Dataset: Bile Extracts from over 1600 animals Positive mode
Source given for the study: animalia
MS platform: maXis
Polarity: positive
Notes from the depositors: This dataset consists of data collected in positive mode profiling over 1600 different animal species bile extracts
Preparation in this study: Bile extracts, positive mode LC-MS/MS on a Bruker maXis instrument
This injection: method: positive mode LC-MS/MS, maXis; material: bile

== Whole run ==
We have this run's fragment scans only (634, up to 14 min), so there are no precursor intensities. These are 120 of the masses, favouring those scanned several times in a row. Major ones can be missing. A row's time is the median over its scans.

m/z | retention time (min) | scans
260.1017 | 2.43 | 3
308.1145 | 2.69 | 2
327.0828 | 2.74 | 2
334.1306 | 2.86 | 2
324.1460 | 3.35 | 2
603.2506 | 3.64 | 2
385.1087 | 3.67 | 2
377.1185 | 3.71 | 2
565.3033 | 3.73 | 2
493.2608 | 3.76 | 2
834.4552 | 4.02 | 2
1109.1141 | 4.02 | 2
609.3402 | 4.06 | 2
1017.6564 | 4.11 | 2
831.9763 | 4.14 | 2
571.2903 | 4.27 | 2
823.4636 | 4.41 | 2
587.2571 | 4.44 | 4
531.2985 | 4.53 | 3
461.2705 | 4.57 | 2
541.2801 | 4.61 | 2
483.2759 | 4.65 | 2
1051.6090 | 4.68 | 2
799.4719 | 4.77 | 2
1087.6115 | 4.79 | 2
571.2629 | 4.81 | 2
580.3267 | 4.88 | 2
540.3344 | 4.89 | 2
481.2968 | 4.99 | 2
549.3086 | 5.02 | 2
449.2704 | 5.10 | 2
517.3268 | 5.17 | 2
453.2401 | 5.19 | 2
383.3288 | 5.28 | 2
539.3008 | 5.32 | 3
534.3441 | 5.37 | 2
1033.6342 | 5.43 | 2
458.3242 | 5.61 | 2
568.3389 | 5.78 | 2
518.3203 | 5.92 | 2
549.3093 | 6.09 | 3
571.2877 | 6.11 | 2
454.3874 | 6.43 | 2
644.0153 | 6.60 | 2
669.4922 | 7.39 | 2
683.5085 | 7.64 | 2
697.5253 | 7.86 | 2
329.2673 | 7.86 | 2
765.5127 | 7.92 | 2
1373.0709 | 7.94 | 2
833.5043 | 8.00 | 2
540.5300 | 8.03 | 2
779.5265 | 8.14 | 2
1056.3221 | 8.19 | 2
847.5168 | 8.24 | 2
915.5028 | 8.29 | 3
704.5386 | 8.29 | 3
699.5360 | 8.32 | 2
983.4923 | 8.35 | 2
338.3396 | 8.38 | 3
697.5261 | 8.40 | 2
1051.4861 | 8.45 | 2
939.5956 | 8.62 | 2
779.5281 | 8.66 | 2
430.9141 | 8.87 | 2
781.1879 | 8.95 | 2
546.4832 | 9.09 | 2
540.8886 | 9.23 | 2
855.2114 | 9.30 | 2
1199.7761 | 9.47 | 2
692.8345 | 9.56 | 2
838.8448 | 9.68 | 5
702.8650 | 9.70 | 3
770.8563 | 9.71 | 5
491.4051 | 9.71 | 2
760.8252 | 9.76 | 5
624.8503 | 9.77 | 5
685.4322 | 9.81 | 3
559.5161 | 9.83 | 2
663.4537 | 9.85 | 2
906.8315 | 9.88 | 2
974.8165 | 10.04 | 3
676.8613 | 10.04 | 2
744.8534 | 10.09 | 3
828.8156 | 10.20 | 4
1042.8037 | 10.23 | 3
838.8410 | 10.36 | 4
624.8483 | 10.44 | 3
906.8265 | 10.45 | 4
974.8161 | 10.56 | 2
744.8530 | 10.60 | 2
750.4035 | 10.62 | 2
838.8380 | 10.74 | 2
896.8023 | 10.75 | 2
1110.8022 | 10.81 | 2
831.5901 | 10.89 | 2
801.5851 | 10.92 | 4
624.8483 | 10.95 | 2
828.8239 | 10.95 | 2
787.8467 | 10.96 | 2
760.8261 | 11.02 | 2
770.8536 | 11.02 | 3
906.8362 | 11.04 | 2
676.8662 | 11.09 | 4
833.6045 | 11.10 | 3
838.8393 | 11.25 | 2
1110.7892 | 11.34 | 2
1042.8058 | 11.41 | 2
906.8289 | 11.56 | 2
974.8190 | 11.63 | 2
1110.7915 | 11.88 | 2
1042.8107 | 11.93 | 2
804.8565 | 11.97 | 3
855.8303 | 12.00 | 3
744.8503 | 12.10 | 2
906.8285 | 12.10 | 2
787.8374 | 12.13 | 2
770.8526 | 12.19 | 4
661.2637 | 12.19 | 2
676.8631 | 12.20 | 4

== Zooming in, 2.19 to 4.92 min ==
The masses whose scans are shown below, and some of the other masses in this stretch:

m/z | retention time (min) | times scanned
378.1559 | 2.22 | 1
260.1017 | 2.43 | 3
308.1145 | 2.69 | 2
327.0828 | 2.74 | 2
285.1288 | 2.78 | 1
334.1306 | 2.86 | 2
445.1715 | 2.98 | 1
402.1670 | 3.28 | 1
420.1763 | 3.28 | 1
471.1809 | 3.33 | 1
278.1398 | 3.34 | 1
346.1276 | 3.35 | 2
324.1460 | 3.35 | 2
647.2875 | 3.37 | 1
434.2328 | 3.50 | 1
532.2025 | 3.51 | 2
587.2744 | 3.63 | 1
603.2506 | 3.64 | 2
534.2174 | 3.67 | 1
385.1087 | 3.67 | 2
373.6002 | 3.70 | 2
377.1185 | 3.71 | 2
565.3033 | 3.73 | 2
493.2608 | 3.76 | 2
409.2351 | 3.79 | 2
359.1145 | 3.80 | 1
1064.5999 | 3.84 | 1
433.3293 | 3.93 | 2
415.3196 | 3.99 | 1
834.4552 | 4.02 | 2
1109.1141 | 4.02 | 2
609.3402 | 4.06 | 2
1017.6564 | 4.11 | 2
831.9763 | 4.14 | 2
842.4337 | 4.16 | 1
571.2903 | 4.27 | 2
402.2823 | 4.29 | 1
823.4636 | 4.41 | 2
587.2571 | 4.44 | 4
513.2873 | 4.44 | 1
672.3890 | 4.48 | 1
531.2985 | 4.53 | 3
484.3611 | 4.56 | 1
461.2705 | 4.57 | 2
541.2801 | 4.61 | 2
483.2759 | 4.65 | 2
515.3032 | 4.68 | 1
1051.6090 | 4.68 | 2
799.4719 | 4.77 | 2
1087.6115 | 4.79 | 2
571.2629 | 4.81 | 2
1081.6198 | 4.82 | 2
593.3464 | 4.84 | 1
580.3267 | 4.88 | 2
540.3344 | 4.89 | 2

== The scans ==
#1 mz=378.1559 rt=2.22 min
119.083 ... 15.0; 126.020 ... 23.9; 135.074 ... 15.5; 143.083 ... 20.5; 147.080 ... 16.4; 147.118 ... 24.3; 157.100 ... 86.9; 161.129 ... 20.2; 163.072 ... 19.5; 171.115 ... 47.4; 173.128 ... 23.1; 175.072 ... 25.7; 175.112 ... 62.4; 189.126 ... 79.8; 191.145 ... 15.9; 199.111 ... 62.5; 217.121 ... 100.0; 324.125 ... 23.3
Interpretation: Losses from the precursor: 3 H2O to 324.125.

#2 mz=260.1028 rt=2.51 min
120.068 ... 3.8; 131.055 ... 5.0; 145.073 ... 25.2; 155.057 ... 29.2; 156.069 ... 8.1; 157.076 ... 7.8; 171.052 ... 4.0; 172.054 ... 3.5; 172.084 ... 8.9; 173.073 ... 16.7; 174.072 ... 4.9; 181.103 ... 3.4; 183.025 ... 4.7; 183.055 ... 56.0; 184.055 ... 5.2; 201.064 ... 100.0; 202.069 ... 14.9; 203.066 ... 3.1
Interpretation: Likely formula C13H13N3O3 ([M+H]+, ion C13H14N3O3+). Class: Carboxylic acids and derivatives.
Ranked candidates for C13H13N3O3 [M+H]+:
- 2-acetamido-3-quinoxalin-2-ylpropanoic acid, CC(=O)NC(Cc1cnc2ccccc2n1)C(=O)O 0.09
- CC(=O)NC(Cc1ncnc2ccccc12)C(=O)O (in silico) 0.04
- something else 0.87
Assigned peaks:
- m/z 157.076 C10H9N2+ (loss of C3H5NO3)
- m/z 183.055 C11H7N2O+ (loss of C2H7NO2)
- m/z 201.064 C11H9N2O2+ (loss of C2H5NO)

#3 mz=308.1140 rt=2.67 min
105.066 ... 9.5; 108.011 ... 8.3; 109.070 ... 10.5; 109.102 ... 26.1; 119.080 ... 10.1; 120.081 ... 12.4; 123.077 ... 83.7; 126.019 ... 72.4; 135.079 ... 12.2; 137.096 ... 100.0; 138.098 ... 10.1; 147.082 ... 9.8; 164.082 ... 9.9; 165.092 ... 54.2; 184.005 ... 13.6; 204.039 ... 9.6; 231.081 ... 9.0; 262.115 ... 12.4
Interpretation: Small ions: 126.019 C5H4NO3+, 120.081 C8H10N+, 109.102 C8H13+.

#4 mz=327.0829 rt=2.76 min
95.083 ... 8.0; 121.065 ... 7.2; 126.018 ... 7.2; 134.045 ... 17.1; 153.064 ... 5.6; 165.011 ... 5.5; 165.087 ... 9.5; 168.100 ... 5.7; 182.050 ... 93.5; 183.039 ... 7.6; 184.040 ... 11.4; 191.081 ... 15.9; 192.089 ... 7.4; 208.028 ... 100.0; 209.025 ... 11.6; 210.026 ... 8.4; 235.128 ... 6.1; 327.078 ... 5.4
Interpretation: Likely formula C11H14N6O4S ([M+H]+, ion C11H15N6O4S+).
Ranked candidates for C11H14N6O4S [M+H]+:
- CSc1nc(NC(=O)NC(C(=O)O)C(C)O)c2[nH]cnc2n1 0.50
- something else 0.50
Assigned peaks:
- m/z 126.018 C5H4NO3+
- m/z 165.011 C7H5N2OS+ (loss of C4H10N4O3)
- m/z 182.050 C6H8N5S+ (loss of C5H7NO4)
- m/z 208.028 C7H6N5OS+ (loss of C4H9NO3)
- m/z 210.026 C6H4N5O4+ (loss of C5H11NS)
- m/z 235.128 C10H15N6O+ (loss of CO3S)

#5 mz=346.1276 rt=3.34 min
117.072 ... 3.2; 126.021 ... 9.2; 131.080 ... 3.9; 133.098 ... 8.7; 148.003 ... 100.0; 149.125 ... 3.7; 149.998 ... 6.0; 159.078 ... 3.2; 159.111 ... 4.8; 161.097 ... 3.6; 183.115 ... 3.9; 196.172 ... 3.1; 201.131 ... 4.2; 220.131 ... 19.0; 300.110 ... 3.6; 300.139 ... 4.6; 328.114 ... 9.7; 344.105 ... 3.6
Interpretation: Best ion formula, uncertain: C13H25NNaO6S+. Another ion of the same compound would help confirm this.

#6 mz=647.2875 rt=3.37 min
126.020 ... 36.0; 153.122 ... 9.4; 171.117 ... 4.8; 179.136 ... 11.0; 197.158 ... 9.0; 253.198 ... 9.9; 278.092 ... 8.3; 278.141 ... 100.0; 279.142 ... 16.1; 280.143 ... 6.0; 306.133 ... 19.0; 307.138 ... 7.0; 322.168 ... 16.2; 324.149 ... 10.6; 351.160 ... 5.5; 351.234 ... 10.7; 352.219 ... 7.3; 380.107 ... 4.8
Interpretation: Likely formula C13H25NO6S ([2M+H]+, ion C26H51N2O12S2+). Another ion of the same compound would help confirm this.
Assigned peaks:
- m/z 126.020 C5H4NO3+
- m/z 171.117 C13H15+
- m/z 253.198 C16H29S+
- m/z 278.141 C12H24NO4S+

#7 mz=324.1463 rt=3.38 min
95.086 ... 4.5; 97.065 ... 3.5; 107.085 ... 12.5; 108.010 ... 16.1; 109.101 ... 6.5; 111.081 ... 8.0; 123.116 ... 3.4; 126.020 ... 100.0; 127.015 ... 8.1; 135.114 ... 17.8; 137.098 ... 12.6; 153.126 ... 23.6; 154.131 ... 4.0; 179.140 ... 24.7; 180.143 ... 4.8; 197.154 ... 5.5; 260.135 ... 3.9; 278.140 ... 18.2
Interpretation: Elutes with scan 6, and together they fit one molecule, C13H25NO6S, as [2M+H]+ there and [M+H]+ here. That would make the ion C13H26NO6S+.
Assigned peaks:
- m/z 95.086 C7H11+
- m/z 107.085 C8H11+
- m/z 109.101 C8H13+
- m/z 111.081 C7H11O+
- m/z 126.020 C2H8NO3S+ (loss of C11H18O3)
- m/z 153.126 C10H17O+ (loss of C3H9NO5S)
- m/z 197.154 C12H21O2+ (loss of CH5NO4S)
- m/z 278.140 C12H24NO4S+ (loss of CH2O2)

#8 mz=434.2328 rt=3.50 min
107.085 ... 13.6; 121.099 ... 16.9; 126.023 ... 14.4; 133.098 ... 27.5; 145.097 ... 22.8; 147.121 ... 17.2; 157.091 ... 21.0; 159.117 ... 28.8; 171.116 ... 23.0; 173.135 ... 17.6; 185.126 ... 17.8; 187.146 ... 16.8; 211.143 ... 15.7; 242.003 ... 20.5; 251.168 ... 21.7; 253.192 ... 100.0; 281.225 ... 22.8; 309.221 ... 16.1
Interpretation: Small ions: 159.117 C12H15+, 107.085 C8H11+.

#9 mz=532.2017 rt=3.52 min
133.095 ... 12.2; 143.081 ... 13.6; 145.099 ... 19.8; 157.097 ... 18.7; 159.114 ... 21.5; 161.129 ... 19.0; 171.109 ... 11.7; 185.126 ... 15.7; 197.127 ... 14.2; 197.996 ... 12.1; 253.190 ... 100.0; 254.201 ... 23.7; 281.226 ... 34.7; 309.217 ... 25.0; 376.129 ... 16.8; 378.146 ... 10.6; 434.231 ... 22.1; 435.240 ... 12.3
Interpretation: Small ions: 133.095 C5H13N2O2+.

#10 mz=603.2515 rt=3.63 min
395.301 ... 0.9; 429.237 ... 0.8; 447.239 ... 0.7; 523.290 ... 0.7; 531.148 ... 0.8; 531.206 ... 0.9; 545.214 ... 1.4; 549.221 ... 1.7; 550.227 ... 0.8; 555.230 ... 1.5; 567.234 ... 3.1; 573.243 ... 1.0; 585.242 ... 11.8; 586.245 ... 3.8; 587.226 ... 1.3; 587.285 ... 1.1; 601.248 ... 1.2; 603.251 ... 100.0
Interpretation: Likely formula C30H38N2O11 ([M+H]+, ion C30H39N2O11+). A better scan would help confirm this.
Ranked candidates for C30H38N2O11 [M+H]+:
- COc1cc(C=CC(=O)NCCCCNC(=O)C=Cc2ccc(OC3OC(CO)C(O)C(O)C3O)c(OC)c2)ccc1O (in silico) 0.14
- something else 0.86
Assigned peaks:
- m/z 429.237 C24H33N2O5+ (loss of C6H6O6)
- m/z 447.239 C25H35O7+ (loss of C5H4N2O4)
- m/z 545.214 C27H33N2O10+ (loss of C3H6O)
- m/z 549.221 C30H33N2O8+ (loss of 3 H2O)
- m/z 555.230 C29H35N2O9+ (loss of CH4O2)
- m/z 567.234 C30H35N2O9+ (loss of 2 H2O)
- m/z 573.243 C29H37N2O10+ (loss of CH2O)
- m/z 585.242 C30H37N2O10+ (loss of H2O)
- m/z 587.226 C29H35N2O11+ (loss of CH4)

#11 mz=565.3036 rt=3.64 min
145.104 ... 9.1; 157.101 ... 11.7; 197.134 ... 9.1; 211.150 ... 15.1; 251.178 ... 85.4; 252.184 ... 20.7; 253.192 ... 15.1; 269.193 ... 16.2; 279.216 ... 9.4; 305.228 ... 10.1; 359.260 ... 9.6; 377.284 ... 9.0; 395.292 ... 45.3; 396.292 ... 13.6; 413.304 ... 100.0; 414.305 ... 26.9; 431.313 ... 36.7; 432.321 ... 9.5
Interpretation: Likely formula C27H48O10S ([M+H]+, ion C27H49O10S+). Class: Steroids and steroid derivatives.
Assigned peaks:
- m/z 145.104 C8H17S+
- m/z 157.101 C12H13+
- m/z 211.150 C13H23S+
- m/z 251.178 C19H23+
- m/z 269.193 C16H29OS+
- m/z 359.260 C20H39O3S+
- m/z 377.284 C24H41OS+ (loss of C3H8O9)
- m/z 413.304 C24H45O3S+ (loss of C3H4O7)

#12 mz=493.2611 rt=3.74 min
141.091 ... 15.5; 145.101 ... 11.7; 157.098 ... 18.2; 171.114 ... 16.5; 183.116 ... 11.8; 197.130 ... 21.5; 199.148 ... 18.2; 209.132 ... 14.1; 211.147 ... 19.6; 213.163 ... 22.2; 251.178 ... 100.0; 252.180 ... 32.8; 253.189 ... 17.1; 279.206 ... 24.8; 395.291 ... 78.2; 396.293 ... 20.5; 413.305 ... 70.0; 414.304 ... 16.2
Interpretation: Best ion formula, uncertain: C27H41O6S+. Class: Steroids and steroid derivatives.
Assigned peaks:
- m/z 141.091 C8H13O2+
- m/z 145.101 C11H13+
- m/z 183.116 C14H15+
- m/z 199.148 C15H19+
- m/z 209.132 C16H17+
- m/z 211.147 C16H19+
- m/z 213.163 C16H21+
- m/z 251.178 C19H23+
- m/z 395.291 C27H39O2+ (loss of H2O4S)
- m/z 413.305 C27H41O3+ (loss of SO3)

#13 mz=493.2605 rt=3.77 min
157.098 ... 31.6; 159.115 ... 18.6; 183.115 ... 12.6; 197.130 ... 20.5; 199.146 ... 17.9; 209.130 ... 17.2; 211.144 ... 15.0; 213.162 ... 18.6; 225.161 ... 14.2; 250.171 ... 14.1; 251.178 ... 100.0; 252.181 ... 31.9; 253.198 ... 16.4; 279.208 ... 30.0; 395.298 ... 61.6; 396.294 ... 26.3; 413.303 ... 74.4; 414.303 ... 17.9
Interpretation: Best ion formula, uncertain: C27H41O6S+. Class: Steroids and steroid derivatives.
Assigned peaks:
- m/z 183.115 C14H15+
- m/z 199.146 C15H19+
- m/z 209.130 C16H17+
- m/z 213.162 C16H21+
- m/z 225.161 C17H21+
- m/z 251.178 C19H23+
- m/z 253.198 C16H29S+
- m/z 279.208 C21H27+
- m/z 413.303 C27H41O3+ (loss of SO3)

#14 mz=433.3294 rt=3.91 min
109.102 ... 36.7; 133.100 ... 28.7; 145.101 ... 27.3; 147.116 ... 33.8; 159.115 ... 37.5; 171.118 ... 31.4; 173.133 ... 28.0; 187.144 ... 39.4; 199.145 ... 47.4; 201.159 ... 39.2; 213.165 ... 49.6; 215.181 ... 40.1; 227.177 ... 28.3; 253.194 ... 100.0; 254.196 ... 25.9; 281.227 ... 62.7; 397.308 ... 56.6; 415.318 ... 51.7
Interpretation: The ion is C27H45O4+. A better scan would help confirm this. Some main peaks are unassigned, so the spectrum may be mixed.

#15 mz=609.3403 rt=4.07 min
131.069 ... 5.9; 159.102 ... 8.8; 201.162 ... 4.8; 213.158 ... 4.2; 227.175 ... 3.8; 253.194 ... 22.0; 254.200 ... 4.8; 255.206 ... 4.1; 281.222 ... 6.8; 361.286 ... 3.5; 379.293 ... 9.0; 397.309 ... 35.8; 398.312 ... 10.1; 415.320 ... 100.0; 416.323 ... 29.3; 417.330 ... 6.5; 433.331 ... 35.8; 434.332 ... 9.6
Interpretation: Best ion formula, uncertain: C40H46N2NaO2+. Another ion of the same compound would help confirm this.

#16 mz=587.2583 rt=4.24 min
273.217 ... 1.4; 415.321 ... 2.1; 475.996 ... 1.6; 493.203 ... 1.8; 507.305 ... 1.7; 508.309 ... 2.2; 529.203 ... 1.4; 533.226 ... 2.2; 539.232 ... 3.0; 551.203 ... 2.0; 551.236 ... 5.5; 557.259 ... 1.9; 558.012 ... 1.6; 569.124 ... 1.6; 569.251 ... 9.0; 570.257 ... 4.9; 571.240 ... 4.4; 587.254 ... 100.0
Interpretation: Losses from the precursor: H2O to 569.251, 2 H2O to 551.236, 3 H2O to 533.226, SO3 to 507.305.

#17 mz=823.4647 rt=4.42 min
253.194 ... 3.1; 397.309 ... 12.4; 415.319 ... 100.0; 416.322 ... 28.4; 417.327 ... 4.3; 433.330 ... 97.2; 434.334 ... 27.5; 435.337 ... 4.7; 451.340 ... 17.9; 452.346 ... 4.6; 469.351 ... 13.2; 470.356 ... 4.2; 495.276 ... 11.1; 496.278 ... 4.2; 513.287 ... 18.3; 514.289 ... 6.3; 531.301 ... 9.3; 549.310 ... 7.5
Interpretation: Best ion formula, uncertain: C46H72KO10+. Another ion of the same compound would help confirm this.
Assigned peaks:
- m/z 415.319 C27H43O3+
- m/z 433.330 C27H45O4+
- m/z 451.340 C27H47O5+
- m/z 469.351 C27H49O6+
- m/z 513.287 C30H41O7+
- m/z 549.310 C30H45O9+

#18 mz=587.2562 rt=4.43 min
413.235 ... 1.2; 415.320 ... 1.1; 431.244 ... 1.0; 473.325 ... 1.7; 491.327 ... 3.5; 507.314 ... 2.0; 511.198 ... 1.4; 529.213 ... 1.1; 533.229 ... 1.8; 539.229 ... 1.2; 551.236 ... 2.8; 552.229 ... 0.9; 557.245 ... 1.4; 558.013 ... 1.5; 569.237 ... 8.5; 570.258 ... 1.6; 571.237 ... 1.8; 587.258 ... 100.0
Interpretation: Losses from the precursor: CH2O to 557.245, 2 H2O to 551.236, 3 H2O to 533.229.

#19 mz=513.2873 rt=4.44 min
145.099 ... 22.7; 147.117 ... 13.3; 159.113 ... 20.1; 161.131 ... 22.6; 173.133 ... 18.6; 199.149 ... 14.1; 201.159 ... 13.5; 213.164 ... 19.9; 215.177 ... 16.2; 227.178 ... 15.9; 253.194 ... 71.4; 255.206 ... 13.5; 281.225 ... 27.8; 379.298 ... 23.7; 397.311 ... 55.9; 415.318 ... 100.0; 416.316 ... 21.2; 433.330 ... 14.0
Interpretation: The ion is C27H45O7S+. Class: Steroids and steroid derivatives.
Assigned peaks:
- m/z 145.099 C11H13+
- m/z 147.117 C11H15+
- m/z 161.131 C12H17+
- m/z 173.133 C13H17+
- m/z 199.149 C15H19+
- m/z 213.164 C16H21+
- m/z 215.177 C16H23+
- m/z 227.178 C17H23+
- m/z 253.194 C19H25+
- m/z 281.225 C21H29+
- m/z 397.311 C24H45O2S+ (loss of C3O5)
- m/z 415.318 C27H43O3+ (loss of H2O4S)
- m/z 433.330 C27H45O4+ (loss of SO3)

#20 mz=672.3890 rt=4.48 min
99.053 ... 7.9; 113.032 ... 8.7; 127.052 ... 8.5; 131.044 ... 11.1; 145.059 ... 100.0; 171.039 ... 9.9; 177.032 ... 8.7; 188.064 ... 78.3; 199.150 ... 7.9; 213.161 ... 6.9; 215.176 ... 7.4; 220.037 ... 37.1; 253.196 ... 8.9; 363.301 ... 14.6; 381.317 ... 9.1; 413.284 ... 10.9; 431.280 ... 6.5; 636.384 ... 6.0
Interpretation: Small ions: 171.039 C6H7N2O4+, 145.059 C5H9N2O3+.

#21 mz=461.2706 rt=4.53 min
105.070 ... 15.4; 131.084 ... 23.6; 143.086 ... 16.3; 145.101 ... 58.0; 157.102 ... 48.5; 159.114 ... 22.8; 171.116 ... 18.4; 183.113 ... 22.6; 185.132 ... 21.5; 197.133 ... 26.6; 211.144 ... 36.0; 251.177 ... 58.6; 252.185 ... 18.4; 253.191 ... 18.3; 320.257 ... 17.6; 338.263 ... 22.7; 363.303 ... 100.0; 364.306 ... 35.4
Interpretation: Best ion formula, uncertain: C27H41O4S+. Another ion of the same compound would help confirm this.
Assigned peaks:
- m/z 105.070 C8H9+
- m/z 131.084 C10H11+
- m/z 143.086 C11H11+
- m/z 145.101 C11H13+
- m/z 157.102 C12H13+
- m/z 171.116 C13H15+
- m/z 185.132 C14H17+
- m/z 197.133 C15H17+
- m/z 251.177 C19H23+
- m/z 363.303 C27H39+ (loss of H2O4S)

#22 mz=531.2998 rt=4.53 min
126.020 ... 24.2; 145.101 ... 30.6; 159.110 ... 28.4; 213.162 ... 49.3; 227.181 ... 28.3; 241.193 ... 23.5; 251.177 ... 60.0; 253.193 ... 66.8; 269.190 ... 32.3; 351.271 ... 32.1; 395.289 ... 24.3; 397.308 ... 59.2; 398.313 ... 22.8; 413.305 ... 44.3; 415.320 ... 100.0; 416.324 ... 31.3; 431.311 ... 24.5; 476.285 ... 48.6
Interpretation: Best ion formula, uncertain: C27H47O8S+. Class: Steroids and steroid derivatives.
Assigned peaks:
- m/z 145.101 C11H13+
- m/z 213.162 C16H21+
- m/z 241.193 C18H25+
- m/z 251.177 C19H23+
- m/z 253.193 C19H25+
- m/z 269.190 C19H25O+
- m/z 413.305 C24H45O3S+ (loss of C3H2O5)
- m/z 415.320 C24H47O3S+ (loss of C3O5)
- m/z 431.311 C27H43O4+

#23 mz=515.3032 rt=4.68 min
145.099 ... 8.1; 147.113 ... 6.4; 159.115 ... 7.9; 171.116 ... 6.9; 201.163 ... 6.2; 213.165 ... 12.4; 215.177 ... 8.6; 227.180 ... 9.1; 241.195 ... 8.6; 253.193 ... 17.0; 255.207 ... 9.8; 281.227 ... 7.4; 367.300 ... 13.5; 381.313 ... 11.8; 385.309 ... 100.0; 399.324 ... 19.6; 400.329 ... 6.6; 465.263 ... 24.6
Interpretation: Level 3: related to the [M+H-H2O]+ ion of a known compound, CC(CCC(CCO)OS(=O)(=O)O)C1CCC2C3C(O)CC4CC(O)CCC4(C)C3CC(O)C12C, with +CH2 (+14.0157 Da). Ion formula C27H47O7S+. Treat the relationship as a lead only.
Assigned peaks:
- m/z 145.099 C11H13+
- m/z 159.115 C12H15+
- m/z 171.116 C13H15+
- m/z 201.163 C15H21+
- m/z 213.165 C16H21+
- m/z 215.177 C16H23+
- m/z 227.180 C17H23+
- m/z 241.195 C18H25+
- m/z 253.193 C19H25+
- m/z 385.309 C26H41O2+

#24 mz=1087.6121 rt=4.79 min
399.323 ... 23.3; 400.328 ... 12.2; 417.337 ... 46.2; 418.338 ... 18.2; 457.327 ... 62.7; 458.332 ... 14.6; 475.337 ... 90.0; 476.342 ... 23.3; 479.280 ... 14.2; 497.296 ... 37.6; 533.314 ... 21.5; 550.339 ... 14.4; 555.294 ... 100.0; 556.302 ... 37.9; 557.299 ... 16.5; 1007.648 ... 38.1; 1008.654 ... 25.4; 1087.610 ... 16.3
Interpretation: The ion is C54H96NaO16S2+. Class: Steroids and steroid derivatives.
Assigned peaks:
- m/z 1007.648 C54H96NaO13S+ (loss of SO3)
- m/z 1087.610 C54H96NaO16S2+ precursor

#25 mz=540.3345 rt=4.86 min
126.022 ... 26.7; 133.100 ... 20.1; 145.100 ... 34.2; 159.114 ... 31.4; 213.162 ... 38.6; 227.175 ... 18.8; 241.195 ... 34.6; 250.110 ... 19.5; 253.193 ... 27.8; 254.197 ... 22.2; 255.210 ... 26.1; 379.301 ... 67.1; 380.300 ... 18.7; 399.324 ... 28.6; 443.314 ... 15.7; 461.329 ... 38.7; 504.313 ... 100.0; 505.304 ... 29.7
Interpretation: Tentatively CC(CCCC(C)C1CCC2C3C(O)CC4CC(O)CCC4(C)C3CC(O)C12C)C(=O)NCCS(=O)(=O)O or a related isomer (C29H51NO7S, [M+H-H2O]+). Class: Steroids and steroid derivatives.
Ranked candidates for C29H51NO7S [M+H-H2O]+:
- CC(CCCC(C)C1CCC2C3C(O)CC4CC(O)CCC4(C)C3CC(O)C12C)C(=O)NCCS(=O)(=O)O 0.30
- CC(CCCC(C)C1CCC2C3C(O)CC4CC(O)CC(O)C4(C)C3CCC12C)C(=O)NCCS(=O)(=O)O 0.03
- something else 0.67
Assigned peaks:
- m/z 126.022 C2H8NO3S+
- m/z 133.100 C10H13+
- m/z 145.100 C11H13+
- m/z 213.162 C16H21+
- m/z 241.195 C18H25+
- m/z 250.110 C10H20NO4S+
- m/z 253.193 C19H25+
- m/z 255.210 C19H27+
- m/z 399.324 C27H43O2+ (loss of C2H7NO4S)
- m/z 443.314 C28H43O4+
- m/z 504.313 C29H46NO4S+ (loss of 2 H2O)

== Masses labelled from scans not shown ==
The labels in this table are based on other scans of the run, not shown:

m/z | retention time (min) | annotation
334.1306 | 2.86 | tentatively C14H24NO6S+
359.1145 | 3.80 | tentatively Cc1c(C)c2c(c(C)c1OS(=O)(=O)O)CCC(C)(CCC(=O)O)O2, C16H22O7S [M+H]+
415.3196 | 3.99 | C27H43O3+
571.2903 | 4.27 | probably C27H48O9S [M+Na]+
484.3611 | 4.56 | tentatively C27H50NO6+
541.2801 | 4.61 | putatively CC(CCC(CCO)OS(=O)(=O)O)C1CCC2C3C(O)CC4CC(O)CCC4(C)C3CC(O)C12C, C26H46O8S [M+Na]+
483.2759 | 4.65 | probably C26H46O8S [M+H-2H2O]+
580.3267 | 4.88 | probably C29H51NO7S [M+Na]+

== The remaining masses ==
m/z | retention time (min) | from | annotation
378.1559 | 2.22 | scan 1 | not assigned
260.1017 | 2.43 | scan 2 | probably C13H13N3O3 [M+H]+
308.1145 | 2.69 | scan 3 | not assigned
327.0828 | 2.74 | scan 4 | probably C11H14N6O4S [M+H]+
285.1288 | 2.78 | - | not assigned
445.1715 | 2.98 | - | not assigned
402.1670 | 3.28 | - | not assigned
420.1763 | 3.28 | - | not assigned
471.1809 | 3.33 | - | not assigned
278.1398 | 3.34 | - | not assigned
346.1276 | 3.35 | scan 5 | tentatively C13H25NNaO6S+
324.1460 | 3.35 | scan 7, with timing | probably [M+H]+ of the molecule that gives 647.2875 (C13H25NO6S)
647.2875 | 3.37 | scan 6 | probably C13H25NO6S [2M+H]+
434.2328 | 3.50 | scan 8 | not assigned
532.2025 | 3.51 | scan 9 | not assigned
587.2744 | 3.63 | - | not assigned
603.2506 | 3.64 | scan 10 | probably C30H38N2O11 [M+H]+
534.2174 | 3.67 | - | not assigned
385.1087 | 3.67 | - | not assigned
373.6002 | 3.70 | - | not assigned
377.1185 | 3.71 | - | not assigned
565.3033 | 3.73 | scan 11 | probably C27H48O10S [M+H]+
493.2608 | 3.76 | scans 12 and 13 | tentatively C27H41O6S+
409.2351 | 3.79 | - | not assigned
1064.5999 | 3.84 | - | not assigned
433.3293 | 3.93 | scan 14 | probably C27H45O4+ (the spectrum may be mixed)
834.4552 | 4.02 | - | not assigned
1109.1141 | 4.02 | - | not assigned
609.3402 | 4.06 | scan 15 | tentatively C40H46N2NaO2+
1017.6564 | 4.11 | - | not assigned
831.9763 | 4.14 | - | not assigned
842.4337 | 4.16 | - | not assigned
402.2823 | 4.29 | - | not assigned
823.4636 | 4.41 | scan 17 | tentatively C46H72KO10+
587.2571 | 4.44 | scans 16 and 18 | not assigned
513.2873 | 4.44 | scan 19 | C27H45O7S+
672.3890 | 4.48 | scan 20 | not assigned
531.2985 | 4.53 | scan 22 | tentatively C27H47O8S+
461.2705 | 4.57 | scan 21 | tentatively C27H41O4S+
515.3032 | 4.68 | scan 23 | C27H47O7S+
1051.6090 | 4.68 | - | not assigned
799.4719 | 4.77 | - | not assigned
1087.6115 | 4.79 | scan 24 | C54H96NaO16S2+
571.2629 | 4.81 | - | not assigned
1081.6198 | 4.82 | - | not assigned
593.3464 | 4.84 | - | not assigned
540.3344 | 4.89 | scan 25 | tentatively CC(CCCC(C)C1CCC2C3C(O)CC4CC(O)CCC4(C)C3CC(O)C12C)C(=O)NCCS(=O)(=O)O or an isomer, C29H51NO7S [M+H-H2O]+

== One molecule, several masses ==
- At 3.37 min, 2 masses probably come from one molecule, C13H25NO6S: 647.2875 [2M+H]+ and 324.1460 [M+H]+.